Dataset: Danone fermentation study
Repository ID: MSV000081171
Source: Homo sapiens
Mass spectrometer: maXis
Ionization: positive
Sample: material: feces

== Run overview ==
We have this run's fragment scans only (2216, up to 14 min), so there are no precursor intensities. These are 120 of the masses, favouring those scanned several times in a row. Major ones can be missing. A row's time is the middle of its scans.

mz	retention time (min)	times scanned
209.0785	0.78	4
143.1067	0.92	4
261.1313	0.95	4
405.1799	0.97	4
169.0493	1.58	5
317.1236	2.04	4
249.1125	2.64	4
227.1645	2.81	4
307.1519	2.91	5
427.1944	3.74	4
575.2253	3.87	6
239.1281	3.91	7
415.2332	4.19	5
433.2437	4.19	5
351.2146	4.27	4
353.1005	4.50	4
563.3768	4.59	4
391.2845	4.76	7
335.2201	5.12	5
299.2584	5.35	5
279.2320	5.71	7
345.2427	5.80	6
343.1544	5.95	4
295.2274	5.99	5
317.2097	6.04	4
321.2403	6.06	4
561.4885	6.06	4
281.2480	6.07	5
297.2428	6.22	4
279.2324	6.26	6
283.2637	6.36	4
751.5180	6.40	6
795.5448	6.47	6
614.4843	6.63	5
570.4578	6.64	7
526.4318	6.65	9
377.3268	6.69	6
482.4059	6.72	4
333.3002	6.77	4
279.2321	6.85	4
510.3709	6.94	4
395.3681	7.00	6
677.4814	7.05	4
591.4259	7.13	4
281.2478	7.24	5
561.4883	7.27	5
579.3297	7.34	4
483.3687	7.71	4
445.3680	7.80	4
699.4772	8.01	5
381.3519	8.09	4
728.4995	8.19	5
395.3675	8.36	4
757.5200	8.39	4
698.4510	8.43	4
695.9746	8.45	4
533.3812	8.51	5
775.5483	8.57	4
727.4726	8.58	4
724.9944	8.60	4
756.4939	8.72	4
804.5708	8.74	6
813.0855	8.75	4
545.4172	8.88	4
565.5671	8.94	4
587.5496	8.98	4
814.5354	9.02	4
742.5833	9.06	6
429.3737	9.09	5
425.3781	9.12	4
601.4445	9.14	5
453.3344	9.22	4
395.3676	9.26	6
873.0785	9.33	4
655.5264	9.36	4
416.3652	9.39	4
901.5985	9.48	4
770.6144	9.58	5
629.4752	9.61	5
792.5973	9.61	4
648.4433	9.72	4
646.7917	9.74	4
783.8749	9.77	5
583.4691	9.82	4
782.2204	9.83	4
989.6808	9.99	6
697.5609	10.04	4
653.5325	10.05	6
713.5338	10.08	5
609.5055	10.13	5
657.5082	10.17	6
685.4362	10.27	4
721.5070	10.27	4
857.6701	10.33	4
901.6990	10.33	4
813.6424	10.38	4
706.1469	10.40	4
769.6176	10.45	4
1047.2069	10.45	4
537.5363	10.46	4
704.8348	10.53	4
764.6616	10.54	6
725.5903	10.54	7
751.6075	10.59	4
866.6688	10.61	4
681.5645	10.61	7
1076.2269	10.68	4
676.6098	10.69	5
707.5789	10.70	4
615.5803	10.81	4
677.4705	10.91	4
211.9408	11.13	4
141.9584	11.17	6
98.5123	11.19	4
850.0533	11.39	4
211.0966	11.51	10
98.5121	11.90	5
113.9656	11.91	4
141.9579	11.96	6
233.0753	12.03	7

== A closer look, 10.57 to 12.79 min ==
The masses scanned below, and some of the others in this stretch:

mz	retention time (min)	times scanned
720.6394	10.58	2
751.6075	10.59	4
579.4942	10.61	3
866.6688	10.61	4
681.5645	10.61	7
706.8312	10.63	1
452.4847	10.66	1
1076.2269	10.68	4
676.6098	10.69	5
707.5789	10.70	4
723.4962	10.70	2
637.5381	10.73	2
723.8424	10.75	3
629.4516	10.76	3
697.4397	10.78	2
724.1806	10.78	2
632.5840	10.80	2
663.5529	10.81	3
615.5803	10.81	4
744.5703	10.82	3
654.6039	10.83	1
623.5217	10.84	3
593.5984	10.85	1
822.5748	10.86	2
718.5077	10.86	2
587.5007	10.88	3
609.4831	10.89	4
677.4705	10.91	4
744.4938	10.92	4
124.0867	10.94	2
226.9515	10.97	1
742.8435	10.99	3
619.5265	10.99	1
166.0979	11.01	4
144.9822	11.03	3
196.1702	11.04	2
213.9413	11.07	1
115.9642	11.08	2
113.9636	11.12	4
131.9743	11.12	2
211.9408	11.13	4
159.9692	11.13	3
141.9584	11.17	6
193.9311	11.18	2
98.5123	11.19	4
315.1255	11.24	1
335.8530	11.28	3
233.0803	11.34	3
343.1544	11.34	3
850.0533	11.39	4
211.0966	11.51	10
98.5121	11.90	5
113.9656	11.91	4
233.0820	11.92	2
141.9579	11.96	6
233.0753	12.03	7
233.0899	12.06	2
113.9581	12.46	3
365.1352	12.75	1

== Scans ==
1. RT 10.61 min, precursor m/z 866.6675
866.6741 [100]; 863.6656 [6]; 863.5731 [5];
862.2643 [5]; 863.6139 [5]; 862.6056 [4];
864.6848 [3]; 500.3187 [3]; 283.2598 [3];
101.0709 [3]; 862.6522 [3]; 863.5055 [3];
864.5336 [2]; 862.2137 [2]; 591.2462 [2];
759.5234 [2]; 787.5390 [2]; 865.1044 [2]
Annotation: Best ion formula, uncertain: C48H93NNaO10+. This ion alone may not settle the call.

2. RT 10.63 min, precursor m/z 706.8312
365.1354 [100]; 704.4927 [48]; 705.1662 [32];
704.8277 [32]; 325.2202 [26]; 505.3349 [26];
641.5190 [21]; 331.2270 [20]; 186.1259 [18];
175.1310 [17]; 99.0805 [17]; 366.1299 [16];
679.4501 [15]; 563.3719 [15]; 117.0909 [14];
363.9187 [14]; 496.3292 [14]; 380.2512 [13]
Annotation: Low-mass fragments fit 99.0805 C6H11O+.

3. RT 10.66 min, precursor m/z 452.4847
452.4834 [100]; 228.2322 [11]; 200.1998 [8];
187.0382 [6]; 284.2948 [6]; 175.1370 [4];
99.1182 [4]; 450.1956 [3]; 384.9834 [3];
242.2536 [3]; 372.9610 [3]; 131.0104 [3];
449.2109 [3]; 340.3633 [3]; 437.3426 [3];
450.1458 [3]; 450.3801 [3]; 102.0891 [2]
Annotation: Best ion formula, uncertain: C30H62NO+. A better scan would help confirm this.

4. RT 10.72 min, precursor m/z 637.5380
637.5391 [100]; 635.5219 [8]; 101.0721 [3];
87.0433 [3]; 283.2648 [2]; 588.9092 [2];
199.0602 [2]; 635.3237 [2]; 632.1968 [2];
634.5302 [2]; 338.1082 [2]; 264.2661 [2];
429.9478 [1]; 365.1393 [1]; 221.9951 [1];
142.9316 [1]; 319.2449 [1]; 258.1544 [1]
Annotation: Reads as inorganic or metal-containing ion. A better scan would help confirm this.

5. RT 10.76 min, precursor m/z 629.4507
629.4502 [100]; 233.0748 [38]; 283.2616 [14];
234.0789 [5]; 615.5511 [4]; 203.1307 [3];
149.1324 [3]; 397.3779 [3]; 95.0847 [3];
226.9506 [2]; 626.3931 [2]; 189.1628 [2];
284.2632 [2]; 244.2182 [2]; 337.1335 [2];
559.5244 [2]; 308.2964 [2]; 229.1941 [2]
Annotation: Best ion formula, uncertain: C37H61N2O6+. A better scan would help confirm this.

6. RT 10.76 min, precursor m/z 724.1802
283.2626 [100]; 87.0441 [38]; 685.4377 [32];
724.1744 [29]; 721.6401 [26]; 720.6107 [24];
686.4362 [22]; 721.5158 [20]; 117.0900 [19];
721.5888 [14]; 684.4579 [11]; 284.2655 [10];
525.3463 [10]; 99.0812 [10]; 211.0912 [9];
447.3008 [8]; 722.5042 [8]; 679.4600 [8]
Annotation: Low-mass fragments fit 99.0812 C6H11O+, 87.0441 C4H7O2+.

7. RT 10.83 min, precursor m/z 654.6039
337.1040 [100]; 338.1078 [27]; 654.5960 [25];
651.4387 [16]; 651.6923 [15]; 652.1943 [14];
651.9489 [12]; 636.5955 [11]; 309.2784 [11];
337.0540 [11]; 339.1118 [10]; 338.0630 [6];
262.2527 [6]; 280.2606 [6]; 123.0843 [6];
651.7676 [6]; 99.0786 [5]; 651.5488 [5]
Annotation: Best ion formula, uncertain: C40H80NO5+.

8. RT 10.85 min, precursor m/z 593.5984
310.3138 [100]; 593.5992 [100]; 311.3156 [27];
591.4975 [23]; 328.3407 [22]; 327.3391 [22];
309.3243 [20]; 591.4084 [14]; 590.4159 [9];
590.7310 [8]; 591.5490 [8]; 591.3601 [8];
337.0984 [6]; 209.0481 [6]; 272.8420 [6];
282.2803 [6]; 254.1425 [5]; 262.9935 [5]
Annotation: Best ion formula, uncertain: C38H77N2O2+.

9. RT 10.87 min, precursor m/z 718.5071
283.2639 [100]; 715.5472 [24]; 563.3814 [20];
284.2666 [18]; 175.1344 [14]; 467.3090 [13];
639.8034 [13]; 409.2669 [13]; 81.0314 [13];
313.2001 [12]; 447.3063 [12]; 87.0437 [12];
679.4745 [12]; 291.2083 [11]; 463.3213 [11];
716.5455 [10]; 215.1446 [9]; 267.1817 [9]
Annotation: Low-mass fragments fit 87.0437 C4H7O2+.

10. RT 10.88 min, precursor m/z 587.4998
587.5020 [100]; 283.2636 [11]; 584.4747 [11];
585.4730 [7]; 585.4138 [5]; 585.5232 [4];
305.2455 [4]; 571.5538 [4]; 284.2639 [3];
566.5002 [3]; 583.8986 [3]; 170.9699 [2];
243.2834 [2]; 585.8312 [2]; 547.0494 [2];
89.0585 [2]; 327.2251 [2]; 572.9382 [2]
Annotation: The ion is C36H68NaO4+. This ion alone may not settle the call.

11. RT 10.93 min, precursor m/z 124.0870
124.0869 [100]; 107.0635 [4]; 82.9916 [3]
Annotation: The ion is C6H10N3+. A better scan would help confirm this.

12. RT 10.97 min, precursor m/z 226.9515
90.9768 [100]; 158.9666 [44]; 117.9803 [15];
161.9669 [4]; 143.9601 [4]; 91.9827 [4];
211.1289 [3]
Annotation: Reads as salt cluster ion.

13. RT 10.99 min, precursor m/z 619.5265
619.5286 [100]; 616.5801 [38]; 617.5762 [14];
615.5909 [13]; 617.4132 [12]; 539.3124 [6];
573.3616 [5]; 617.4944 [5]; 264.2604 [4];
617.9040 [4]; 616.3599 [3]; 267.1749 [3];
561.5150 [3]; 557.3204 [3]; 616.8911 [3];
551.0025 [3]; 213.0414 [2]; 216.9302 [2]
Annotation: Reads as inorganic or metal-containing ion. A better scan would help confirm this.

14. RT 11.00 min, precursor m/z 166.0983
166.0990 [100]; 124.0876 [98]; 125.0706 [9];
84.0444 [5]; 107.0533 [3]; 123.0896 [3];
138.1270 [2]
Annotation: Likely formula C8H11N3O ([M+H]+, ion C8H12N3O+). Class: Organonitrogen compounds.
Peaks:
  84.0444 C4H6NO+
  124.0876 C6H10N3+
  125.0706 C6H9N2O+
  166.0990 C8H12N3O+ precursor
Ranked candidates for C8H11N3O [M+H]+:
  N-(4,6-dimethylpyrimidin-2-yl)acetamide, CC(=O)Nc1nc(C)cc(C)n1: 0.05
  N-(2,5-dimethylpyrimidin-4-yl)acetamide, CC(=O)Nc1nc(C)ncc1C (in silico): 0.05
  none of these: 0.90

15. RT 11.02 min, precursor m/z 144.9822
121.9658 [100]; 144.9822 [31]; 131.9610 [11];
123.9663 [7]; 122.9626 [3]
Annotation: Reads as inorganic or metal-containing ion.

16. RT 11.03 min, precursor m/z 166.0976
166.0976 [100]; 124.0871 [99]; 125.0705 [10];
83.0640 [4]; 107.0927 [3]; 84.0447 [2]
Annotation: Likely formula C8H11N3O ([M+H]+, ion C8H12N3O+). Class: Organonitrogen compounds.
Peaks:
  124.0871 C6H10N3+
  125.0705 C6H9N2O+
  166.0976 C8H12N3O+ precursor
Ranked candidates for C8H11N3O [M+H]+:
  N-(4,6-dimethylpyrimidin-2-yl)acetamide, CC(=O)Nc1nc(C)cc(C)n1: 0.05
  N-(2,5-dimethylpyrimidin-4-yl)acetamide, CC(=O)Nc1nc(C)ncc1C (in silico): 0.05
  none of these: 0.90

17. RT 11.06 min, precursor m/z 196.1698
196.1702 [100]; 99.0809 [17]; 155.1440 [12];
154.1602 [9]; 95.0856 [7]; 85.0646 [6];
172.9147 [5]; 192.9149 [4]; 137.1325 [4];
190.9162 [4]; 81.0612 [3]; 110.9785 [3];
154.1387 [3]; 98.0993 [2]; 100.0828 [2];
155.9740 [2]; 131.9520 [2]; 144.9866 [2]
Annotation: The ion is C12H22NO+. A better scan would help confirm this.

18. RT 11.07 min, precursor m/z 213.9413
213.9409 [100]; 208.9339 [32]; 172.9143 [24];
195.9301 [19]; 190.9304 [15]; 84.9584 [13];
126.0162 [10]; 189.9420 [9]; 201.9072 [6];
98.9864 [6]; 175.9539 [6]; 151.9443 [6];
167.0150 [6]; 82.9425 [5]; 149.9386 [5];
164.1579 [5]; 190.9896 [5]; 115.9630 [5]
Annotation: Reads as inorganic or metal-containing ion.

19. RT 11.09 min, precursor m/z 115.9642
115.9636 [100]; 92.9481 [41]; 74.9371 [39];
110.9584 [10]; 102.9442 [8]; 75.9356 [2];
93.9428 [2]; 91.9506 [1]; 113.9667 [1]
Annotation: Reads as inorganic or metal-containing ion.

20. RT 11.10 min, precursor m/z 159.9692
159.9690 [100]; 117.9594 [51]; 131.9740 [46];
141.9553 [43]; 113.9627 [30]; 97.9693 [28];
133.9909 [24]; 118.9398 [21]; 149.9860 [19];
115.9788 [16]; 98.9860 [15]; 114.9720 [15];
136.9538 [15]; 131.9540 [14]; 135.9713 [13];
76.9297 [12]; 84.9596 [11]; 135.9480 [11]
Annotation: Reads as inorganic or metal-containing ion.

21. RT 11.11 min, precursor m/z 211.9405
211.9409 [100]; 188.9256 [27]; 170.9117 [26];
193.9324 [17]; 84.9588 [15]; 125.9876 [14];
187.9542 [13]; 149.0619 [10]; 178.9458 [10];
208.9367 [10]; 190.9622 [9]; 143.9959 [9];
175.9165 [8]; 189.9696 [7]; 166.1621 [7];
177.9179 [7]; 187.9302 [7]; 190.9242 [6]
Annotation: Reads as inorganic or metal-containing ion.

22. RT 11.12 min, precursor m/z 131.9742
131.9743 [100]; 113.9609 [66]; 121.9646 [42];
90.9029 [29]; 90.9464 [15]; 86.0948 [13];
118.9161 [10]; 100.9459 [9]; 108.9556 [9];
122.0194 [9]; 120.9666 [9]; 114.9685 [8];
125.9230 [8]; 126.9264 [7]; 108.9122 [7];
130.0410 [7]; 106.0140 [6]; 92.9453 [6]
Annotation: Reads as inorganic or metal-containing ion.

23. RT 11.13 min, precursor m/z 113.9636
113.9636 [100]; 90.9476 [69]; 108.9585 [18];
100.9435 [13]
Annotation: Reads as iron adduct ion (FeC2H4NO+).

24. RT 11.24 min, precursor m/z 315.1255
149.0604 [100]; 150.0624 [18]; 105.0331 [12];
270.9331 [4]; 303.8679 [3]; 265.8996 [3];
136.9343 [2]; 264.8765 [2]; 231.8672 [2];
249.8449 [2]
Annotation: Formula candidates: C17H20N2O2P+ 0.11.

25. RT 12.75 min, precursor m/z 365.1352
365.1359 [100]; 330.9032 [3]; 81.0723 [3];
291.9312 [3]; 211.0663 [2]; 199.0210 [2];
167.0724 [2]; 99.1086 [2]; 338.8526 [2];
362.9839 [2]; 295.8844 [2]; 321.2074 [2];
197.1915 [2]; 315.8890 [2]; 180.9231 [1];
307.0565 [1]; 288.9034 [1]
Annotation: Best ion formula, uncertain: C20H22NaO5+. This ion alone may not settle the call.

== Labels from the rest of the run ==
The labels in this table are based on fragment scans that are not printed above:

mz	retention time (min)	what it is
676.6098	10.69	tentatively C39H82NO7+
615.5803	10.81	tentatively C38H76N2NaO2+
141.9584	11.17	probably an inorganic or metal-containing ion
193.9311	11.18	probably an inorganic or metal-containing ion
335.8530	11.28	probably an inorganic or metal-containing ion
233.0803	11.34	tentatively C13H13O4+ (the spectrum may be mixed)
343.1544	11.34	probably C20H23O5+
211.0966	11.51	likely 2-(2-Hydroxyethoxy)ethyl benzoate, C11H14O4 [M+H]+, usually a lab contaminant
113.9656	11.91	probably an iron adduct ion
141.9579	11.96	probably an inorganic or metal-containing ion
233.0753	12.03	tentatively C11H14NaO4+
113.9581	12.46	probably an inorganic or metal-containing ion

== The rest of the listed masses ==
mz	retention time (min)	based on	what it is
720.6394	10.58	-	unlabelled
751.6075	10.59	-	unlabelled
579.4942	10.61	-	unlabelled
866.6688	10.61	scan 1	tentatively C48H93NNaO10+
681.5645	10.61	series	probably an ethoxylated polymer, in a series 44.026 Da apart in neutral mass
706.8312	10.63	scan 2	unlabelled
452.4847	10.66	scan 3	tentatively C30H62NO+
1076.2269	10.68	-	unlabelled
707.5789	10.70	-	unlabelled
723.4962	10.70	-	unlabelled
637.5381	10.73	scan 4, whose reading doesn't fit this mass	probably an ethoxylated polymer, in a series 44.026 Da apart in neutral mass
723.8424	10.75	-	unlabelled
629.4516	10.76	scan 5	tentatively C37H61N2O6+
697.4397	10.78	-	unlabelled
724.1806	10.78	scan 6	unlabelled
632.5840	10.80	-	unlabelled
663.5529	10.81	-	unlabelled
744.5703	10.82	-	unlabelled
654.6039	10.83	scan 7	tentatively C40H80NO5+
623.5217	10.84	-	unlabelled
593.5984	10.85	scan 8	tentatively C38H77N2O2+
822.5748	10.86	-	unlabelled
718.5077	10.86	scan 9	unlabelled
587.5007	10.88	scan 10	probably C36H68NaO4+
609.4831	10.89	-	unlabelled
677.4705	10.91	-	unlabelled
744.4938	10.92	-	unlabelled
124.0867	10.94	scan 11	probably C6H10N3+
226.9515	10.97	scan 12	probably a salt cluster ion
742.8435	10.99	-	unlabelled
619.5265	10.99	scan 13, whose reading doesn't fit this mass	unlabelled
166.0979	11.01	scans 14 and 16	probably C8H11N3O [M+H]+
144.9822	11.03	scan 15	probably an inorganic or metal-containing ion
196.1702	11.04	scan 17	probably C12H22NO+
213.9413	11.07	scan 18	probably an inorganic or metal-containing ion
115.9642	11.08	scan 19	probably an inorganic or metal-containing ion
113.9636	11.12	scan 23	probably an iron adduct ion
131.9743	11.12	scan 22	probably an inorganic or metal-containing ion
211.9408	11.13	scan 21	probably an inorganic or metal-containing ion
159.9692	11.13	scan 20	probably an inorganic or metal-containing ion
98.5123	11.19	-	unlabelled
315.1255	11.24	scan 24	unlabelled
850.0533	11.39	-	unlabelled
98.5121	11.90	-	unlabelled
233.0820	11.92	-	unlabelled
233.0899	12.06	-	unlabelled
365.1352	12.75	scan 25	tentatively C20H22NaO5+